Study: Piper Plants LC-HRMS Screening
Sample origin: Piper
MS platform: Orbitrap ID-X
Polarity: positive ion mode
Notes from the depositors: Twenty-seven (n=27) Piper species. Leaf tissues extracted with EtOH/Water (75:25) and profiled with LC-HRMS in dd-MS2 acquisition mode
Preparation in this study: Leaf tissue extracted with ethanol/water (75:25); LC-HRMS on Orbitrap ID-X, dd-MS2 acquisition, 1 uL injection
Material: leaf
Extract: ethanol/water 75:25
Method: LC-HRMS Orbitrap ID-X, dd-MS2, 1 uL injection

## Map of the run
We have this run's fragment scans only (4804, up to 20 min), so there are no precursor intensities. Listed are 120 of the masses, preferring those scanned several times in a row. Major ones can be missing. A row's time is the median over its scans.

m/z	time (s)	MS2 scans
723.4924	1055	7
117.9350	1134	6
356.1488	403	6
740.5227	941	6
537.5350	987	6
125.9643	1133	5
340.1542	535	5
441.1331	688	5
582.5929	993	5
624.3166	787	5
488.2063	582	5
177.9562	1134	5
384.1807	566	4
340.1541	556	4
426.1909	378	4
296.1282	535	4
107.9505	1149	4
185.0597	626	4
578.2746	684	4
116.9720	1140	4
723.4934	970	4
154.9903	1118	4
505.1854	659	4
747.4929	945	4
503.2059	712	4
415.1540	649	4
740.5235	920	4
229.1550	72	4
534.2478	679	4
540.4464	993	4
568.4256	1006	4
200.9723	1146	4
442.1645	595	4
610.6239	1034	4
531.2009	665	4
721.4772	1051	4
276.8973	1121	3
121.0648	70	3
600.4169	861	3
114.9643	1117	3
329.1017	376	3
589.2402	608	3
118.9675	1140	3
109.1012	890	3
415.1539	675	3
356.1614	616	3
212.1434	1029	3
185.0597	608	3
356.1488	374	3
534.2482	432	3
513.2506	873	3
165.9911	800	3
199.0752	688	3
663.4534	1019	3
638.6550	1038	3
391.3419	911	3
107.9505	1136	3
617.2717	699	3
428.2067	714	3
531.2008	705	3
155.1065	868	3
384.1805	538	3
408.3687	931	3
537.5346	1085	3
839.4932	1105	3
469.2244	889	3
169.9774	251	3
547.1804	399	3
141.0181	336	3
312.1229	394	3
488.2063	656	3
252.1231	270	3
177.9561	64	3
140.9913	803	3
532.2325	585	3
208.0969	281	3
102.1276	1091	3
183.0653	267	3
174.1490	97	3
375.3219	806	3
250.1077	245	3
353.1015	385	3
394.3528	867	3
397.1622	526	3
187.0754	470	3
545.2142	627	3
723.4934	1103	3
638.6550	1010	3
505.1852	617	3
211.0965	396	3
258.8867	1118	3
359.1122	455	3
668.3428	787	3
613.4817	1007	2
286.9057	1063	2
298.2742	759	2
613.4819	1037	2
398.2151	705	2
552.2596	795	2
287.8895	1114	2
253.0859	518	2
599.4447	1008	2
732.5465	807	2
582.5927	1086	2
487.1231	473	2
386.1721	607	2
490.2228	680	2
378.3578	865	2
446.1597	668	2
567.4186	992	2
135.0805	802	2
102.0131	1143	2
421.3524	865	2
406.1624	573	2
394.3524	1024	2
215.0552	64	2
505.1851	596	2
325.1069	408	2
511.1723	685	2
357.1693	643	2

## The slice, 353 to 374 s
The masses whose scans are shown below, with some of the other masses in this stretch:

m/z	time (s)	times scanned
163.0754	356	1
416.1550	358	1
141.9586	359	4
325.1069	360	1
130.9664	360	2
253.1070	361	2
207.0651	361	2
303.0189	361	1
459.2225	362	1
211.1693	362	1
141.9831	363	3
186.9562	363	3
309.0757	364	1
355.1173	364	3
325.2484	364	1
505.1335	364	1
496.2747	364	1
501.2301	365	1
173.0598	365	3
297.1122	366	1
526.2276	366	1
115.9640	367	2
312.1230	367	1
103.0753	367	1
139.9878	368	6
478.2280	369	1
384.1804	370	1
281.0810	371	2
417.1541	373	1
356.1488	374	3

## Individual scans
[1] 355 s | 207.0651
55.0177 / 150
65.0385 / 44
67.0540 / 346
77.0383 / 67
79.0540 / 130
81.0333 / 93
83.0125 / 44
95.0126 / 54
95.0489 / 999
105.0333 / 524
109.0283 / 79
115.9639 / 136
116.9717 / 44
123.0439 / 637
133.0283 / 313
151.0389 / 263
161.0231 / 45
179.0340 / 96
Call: Ion formula C11H11O4+; adduct and structure open.
Fragment ions:
- 179.0340 C9H7O4+ (C2H4 lost)
- 161.0231 C9H5O3+ (C2H6O lost)
- 151.0389 C8H7O3+ (C3H4O lost)
- 133.0283 C8H5O2+ (C3H6O2 lost)
- 123.0439 C7H7O2+ (C4H4O2 lost)
- 109.0283 C6H5O2+ (C5H6O2 lost)
- 105.0333 C7H5O+ (C4H6O3 lost)
- 95.0489 C6H7O+ (C5H4O3 lost)
- 95.0126 C5H3O2+ (C6H8O2 lost)
- 83.0125 C4H3O2+ (C7H8O2 lost)
- 81.0333 C5H5O+ (C6H6O3 lost)
- 79.0540 C6H7+ (C5H4O4 lost)
- 77.0383 C6H5+ (C5H6O4 lost)
- 67.0540 C5H7+ (C6H4O4 lost)
- 65.0385 C5H5+ (C6H6O4 lost)
- 55.0177 C3H3O+ (C8H8O3 lost)

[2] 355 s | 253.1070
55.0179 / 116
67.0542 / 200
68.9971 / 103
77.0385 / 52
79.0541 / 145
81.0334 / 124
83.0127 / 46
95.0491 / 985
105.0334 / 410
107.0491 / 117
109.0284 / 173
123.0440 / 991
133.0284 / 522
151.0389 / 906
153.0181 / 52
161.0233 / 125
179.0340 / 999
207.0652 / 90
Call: C13H17O5+; most likely C13H16O5 as [M+H]+. No structure assigned.
Fragment ions:
- 207.0652 C11H11O4+ (C2H6O lost)
- 179.0340 C9H7O4+ (C4H10O lost)
- 153.0181 C7H5O4+ (C6H12O lost)
- 151.0389 C8H7O3+ (C5H10O2 lost)
- 133.0284 C8H5O2+ (C5H12O3 lost)
- 123.0440 C7H7O2+ (C6H10O3 lost)
- 109.0284 C6H5O2+ (C7H12O3 lost)
- 107.0491 C7H7O+ (C6H10O4 lost)
- 105.0334 C7H5O+ (C6H12O4 lost)
- 95.0491 C6H7O+ (C7H10O4 lost)
- 83.0127 C4H3O2+ (C9H14O3 lost)
- 81.0334 C5H5O+ (C8H12O4 lost)
- 79.0541 C6H7+ (C7H10O5 lost)
- 77.0385 C6H5+ (C7H12O5 lost)
- 68.9971 C3HO2+ (C10H16O3 lost)
- 67.0542 C5H7+ (C8H10O5 lost)
- 55.0179 C3H3O+ (C10H14O4 lost)

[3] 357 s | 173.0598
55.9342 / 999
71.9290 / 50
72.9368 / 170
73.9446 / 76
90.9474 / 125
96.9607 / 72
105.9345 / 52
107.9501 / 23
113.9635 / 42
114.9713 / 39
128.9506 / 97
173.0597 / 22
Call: Tentative composition C11H9O2+. This ion alone may not settle the call. Much of the strong signal is not assigned to this ion.

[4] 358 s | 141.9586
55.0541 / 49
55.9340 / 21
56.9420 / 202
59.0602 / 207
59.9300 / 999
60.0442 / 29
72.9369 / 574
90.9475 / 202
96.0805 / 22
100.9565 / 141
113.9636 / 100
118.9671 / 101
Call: Likely inorganic or metal-containing ion.

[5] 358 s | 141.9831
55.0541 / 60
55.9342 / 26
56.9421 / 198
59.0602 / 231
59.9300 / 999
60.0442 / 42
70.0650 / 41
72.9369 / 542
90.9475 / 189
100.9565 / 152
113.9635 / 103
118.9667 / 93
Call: Likely inorganic or metal-containing ion.

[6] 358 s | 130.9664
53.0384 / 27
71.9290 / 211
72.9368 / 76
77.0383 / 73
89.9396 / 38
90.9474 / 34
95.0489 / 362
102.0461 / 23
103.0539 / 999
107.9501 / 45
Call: Likely inorganic or metal-containing ion. This scan alone may not settle the call.

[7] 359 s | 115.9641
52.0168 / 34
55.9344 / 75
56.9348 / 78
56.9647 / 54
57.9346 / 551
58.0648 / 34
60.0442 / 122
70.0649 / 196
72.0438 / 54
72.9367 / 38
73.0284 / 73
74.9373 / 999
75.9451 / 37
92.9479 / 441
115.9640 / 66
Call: Probably not a sample metabolite as such: nickel adduct ion, NiC2H4NO+.

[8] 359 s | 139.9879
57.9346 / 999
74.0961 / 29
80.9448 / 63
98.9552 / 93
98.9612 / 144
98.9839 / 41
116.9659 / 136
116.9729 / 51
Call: Likely inorganic or metal-containing ion.

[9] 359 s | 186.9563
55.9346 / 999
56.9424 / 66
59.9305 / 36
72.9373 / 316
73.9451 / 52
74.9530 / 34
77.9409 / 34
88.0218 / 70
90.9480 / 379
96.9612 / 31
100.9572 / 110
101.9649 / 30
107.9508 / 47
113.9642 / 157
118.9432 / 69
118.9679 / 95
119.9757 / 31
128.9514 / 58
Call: Likely inorganic or metal-containing ion.

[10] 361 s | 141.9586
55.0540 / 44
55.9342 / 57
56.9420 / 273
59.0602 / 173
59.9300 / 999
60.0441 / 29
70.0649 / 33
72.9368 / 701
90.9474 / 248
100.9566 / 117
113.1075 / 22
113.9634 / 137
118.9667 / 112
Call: Likely inorganic or metal-containing ion.

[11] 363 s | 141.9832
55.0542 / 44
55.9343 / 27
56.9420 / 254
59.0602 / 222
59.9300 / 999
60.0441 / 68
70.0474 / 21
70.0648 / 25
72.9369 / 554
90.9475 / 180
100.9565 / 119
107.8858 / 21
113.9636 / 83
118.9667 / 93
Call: Likely inorganic or metal-containing ion.

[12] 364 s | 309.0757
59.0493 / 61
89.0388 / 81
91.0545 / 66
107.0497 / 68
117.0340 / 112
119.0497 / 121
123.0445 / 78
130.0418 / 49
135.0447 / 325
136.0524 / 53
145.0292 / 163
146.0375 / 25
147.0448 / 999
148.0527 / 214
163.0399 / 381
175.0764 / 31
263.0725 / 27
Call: Ion formula C18H13O5+; adduct and structure open. Possibly formed in the source.

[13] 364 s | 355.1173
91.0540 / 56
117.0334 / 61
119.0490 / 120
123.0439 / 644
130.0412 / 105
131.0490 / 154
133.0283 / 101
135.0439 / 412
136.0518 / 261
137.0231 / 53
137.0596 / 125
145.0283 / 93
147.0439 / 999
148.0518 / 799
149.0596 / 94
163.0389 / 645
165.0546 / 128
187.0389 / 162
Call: C20H19O6+; most likely C20H18O6 as [M+H]+. No structure assigned.
Fragment ions:
- 187.0389 C11H7O3+ (C9H12O3 lost)
- 165.0546 C9H9O3+ (C11H10O3 lost)
- 163.0389 C9H7O3+ (C11H12O3 lost)
- 149.0596 C9H9O2+
- 148.0518 C9H8O2+•
- 147.0439 C9H7O2+
- 145.0283 C9H5O2+
- 137.0596 C8H9O2+
- 137.0231 C7H5O3+
- 136.0518 C8H8O2+•
- 135.0439 C8H7O2+
- 133.0283 C8H5O2+
- 131.0490 C9H7O+
- 130.0412 C9H6O+•
- 123.0439 C7H7O2+
- 119.0490 C8H7O+
- 117.0334 C8H5O+
- 91.0540 C7H7+

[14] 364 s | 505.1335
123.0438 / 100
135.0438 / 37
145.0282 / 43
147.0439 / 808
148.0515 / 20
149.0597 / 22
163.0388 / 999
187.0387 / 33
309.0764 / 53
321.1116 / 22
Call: C24H25O12+; most likely C24H24O12 as [M+H]+. No structure assigned.
Fragment ions:
- 163.0388 C9H7O3+
- 147.0439 C9H7O2+
- 145.0282 C9H5O2+
- 123.0438 C7H7O2+

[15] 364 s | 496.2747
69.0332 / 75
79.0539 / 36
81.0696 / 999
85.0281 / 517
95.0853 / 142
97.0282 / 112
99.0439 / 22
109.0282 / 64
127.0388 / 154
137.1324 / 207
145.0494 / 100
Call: Tentatively Jasminoside N, CC(C)=CCCC(C)=CCOC1OC(COC2OC(CO)C(O)C(O)C2O)C(O)C(O)C1O or a related isomer (C22H38O11, [M+NH4]+). Likely class: Prenol lipids.
Possible structures for C22H38O11 [M+NH4]+ (probability):
- Jasminoside N, CC(C)=CCCC(C)=CCOC1OC(COC2OC(CO)C(O)C(O)C2O)C(O)C(O)C1O, p=0.12
- C=CC(C)(CCC=C(C)C)OC1OC(CO)C(OC2OC(CO)C(O)C(O)C2O)C(O)C1O, p=0.09
- CC(C)=CCCC(C)=CCOC1OC(CO)C(OC2OC(CO)C(O)C(O)C2O)C(O)C1O, p=0.06
- C=CC(C)(CCC=C(C)C)OC1OC(COC2OC(CO)C(O)C(O)C2O)C(O)C(O)C1O (in silico), p=0.03
- something else, p=0.70
Fragment ions:
- 145.0494 C6H9O4+
- 137.1324 C10H17+
- 127.0388 C6H7O3+
- 109.0282 C6H5O2+
- 97.0282 C5H5O2+
- 95.0853 C7H11+
- 85.0281 C4H5O2+
- 81.0696 C6H9+
- 69.0332 C4H5O+

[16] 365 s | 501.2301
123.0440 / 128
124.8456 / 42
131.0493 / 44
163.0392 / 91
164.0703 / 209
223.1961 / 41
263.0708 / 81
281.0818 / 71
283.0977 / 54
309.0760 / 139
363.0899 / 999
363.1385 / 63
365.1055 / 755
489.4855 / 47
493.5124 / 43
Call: Comes out with scan 15, and together they fit one molecule, C22H38O11, as [M+NH4]+ there and [M+Na]+ here. So this ion is probably C22H38NaO11+.
Fragment ions:
- 365.1055 C12H22NaO11+ (C10H16 lost)
- 363.0899 C12H20NaO11+ (C10H18 lost)
- 163.0392 C9H7O3+
- 131.0493 C9H7O+
- 123.0440 C7H7O2+

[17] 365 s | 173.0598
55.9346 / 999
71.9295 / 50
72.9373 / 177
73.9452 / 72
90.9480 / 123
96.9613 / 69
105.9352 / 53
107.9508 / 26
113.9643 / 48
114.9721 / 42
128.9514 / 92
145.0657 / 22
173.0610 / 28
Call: Tentative composition C11H9O2+. This ion alone may not settle the call. Much of the strong signal is not assigned to this ion.

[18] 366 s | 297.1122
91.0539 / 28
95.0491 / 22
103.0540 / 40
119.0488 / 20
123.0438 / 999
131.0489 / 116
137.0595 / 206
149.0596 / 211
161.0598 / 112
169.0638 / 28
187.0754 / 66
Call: Ion formula C18H17O4+; adduct and structure open.
Fragment ions:
- 187.0754 C12H11O2+ (C6H6O2 lost)
- 161.0598 C10H9O2+ (C8H8O2 lost)
- 149.0596 C9H9O2+ (C9H8O2 lost)
- 137.0595 C8H9O2+ (C10H8O2 lost)
- 131.0489 C9H7O+ (C9H10O3 lost)
- 123.0438 C7H7O2+ (C11H10O2 lost)
- 103.0540 C8H7+ (C10H10O4 lost)

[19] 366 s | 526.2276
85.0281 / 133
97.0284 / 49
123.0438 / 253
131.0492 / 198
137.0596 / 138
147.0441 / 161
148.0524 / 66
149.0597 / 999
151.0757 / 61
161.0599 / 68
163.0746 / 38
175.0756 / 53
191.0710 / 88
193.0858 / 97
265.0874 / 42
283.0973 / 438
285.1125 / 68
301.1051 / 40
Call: C25H36NO11+; most likely C25H32O11 as [M+NH4]+. No structure assigned.
Fragment ions:
- 285.1125 C17H17O4+
- 193.0858 C11H13O3+
- 175.0756 C11H11O2+
- 161.0599 C10H9O2+
- 151.0757 C9H11O2+
- 149.0597 C9H9O2+
- 147.0441 C9H7O2+
- 137.0596 C8H9O2+
- 131.0492 C9H7O+
- 123.0438 C7H7O2+
- 97.0284 C5H5O2+
- 85.0281 C4H5O2+

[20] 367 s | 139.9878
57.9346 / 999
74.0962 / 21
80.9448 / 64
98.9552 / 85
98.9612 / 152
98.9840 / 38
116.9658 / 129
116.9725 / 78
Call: Likely inorganic or metal-containing ion.

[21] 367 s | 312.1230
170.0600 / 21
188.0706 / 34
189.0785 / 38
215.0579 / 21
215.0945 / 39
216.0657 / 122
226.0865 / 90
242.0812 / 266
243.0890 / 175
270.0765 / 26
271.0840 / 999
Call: Ion formula C18H18NO4+; adduct and structure open.
Fragment ions:
- 271.0840 C15H13NO4+•
- 243.0890 C14H13NO3+•
- 242.0812 C14H12NO3+ (C4H6O lost)
- 226.0865 C14H12NO2+ (C4H6O2 lost)
- 216.0657 C12H10NO3+ (C6H8O lost)

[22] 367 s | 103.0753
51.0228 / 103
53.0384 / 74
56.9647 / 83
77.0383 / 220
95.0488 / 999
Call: C5H11O2+; most likely C5H10O2 as [M+H]+. No structure assigned. Much of the strong signal is not assigned to this ion.

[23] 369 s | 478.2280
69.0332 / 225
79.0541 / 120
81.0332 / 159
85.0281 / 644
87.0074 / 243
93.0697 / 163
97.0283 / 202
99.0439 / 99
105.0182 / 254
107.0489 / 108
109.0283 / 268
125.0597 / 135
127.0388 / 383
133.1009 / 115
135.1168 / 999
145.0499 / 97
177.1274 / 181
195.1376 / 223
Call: C21H36NO11+; most likely C21H32O11 as [M+NH4]+. No structure assigned.
Possible structures for C21H32O11 [M+NH4]+ (probability):
- CCC=CCC1C(CC(=O)O)CCC1OC1OC(COC(=O)CC(=O)O)C(O)C(O)C1O (in silico), p=0.12
- something else, p=0.88
Fragment ions:
- 195.1376 C12H19O2+
- 177.1274 C12H17O+
- 145.0499 C6H9O4+
- 135.1168 C10H15+
- 133.1009 C10H13+
- 127.0388 C6H7O3+
- 125.0597 C7H9O2+
- 109.0283 C6H5O2+
- 107.0489 C7H7O+
- 105.0182 C3H5O4+
- 99.0439 C5H7O2+
- 97.0283 C5H5O2+
- 93.0697 C7H9+
- 87.0074 C3H3O3+
- 85.0281 C4H5O2+
- 81.0332 C5H5O+
- 79.0541 C6H7+
- 69.0332 C4H5O+

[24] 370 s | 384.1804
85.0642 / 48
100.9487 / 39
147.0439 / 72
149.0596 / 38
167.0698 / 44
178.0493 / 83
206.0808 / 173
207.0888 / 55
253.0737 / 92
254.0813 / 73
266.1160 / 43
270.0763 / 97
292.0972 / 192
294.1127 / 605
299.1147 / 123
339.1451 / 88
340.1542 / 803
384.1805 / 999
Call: Tentative composition C22H26NO5+.
Fragment ions:
- 384.1805 C22H26NO5+ (precursor)
- 340.1542 C20H22NO4+ (C2H4O lost)
- 339.1451 C20H21NO4+•
- 299.1147 C17H17NO4+•
- 294.1127 C18H16NO3+ (C4H10O2 lost)
- 270.0763 C15H12NO4+ (C7H14O lost)
- 266.1160 C17H16NO2+ (C5H10O3 lost)
- 254.0813 C15H12NO3+ (C7H14O2 lost)
- 253.0737 C15H11NO3+•
- 206.0808 C11H12NO3+ (C11H14O2 lost)
- 178.0493 C9H8NO3+
- 167.0698 C9H11O3+
- 149.0596 C9H9O2+
- 147.0439 C9H7O2+
- 85.0642 C5H9O+

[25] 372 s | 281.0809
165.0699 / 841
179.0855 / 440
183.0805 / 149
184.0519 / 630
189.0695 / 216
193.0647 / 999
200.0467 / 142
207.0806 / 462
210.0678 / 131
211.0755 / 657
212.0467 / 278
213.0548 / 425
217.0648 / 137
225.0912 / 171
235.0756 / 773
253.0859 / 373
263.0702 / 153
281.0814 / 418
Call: Ion formula C17H13O4+; adduct and structure open.
Fragment ions:
- 281.0814 C17H13O4+ (precursor)
- 263.0702 C17H11O3+ (H2O lost)
- 253.0859 C16H13O3+ (CO lost)
- 235.0756 C16H11O2+ (CH2O2 lost)
- 225.0912 C15H13O2+ (C2O2 lost)
- 217.0648 C16H9O+ (CH2O2 + H2O lost)
- 213.0548 C13H9O3+ (C4H4O lost)
- 212.0467 C13H8O3+•
- 211.0755 C14H11O2+ (C3H2O2 lost)
- 210.0678 C14H10O2+•
- 207.0806 C15H11O+ (C2H2O3 lost)
- 200.0467 C12H8O3+•
- 193.0647 C14H9O+ (C3H4O3 lost)
- 189.0695 C15H9+ (C2H4O4 lost)
- 184.0519 C12H8O2+•
- 183.0805 C13H11O+ (C4H2O3 lost)
- 179.0855 C14H11+ (C3H2O4 lost)
- 165.0699 C13H9+ (C4H4O4 lost)

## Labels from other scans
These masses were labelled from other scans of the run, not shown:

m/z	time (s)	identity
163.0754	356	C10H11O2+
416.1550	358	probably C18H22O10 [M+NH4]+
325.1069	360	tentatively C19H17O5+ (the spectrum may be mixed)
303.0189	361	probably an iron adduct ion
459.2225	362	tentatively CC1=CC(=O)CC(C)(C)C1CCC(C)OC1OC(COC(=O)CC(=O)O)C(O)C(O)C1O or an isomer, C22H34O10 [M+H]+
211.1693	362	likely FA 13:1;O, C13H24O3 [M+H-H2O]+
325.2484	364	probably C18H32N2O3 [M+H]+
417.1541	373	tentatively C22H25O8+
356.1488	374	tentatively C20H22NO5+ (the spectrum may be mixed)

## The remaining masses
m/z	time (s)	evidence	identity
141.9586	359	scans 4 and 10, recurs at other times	probably an inorganic or metal-containing ion (perhaps background, or a peak's tail)
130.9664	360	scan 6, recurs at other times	probably an inorganic or metal-containing ion (perhaps background, or a peak's tail)
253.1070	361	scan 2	probably C13H16O5 [M+H]+
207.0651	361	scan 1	C11H11O4+
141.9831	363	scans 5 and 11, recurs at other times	probably an inorganic or metal-containing ion (perhaps background, or a peak's tail)
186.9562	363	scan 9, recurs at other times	probably an inorganic or metal-containing ion (perhaps background, or a peak's tail)
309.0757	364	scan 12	probably C18H13O5+
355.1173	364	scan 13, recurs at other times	probably C20H18O6 [M+H]+ (perhaps background, or a peak's tail)
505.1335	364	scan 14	probably C24H24O12 [M+H]+
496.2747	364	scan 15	tentatively Jasminoside N or an isomer, C22H38O11 [M+NH4]+
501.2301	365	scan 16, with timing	probably [M+Na]+ of the molecule that gives 496.2747 (tentatively Jasminoside N or an isomer)
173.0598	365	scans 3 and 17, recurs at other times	tentatively C11H9O2+ (the spectrum may be mixed) (perhaps background, or a peak's tail)
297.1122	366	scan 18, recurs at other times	C18H17O4+ (perhaps background, or a peak's tail)
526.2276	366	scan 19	probably C25H32O11 [M+NH4]+
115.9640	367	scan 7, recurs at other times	probably a nickel adduct ion (perhaps background, or a peak's tail)
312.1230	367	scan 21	C18H18NO4+
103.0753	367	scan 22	probably C5H10O2 [M+H]+ (the spectrum may be mixed)
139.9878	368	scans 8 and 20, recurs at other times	probably an inorganic or metal-containing ion (perhaps background, or a peak's tail)
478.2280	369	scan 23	probably C21H32O11 [M+NH4]+
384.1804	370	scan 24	tentatively C22H26NO5+
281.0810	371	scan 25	C17H13O4+

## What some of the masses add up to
- At 364 s, 2 masses probably come from one molecule, tentatively Jasminoside N or an isomer (C22H38O11): 496.2747 [M+NH4]+ and 501.2301 [M+Na]+.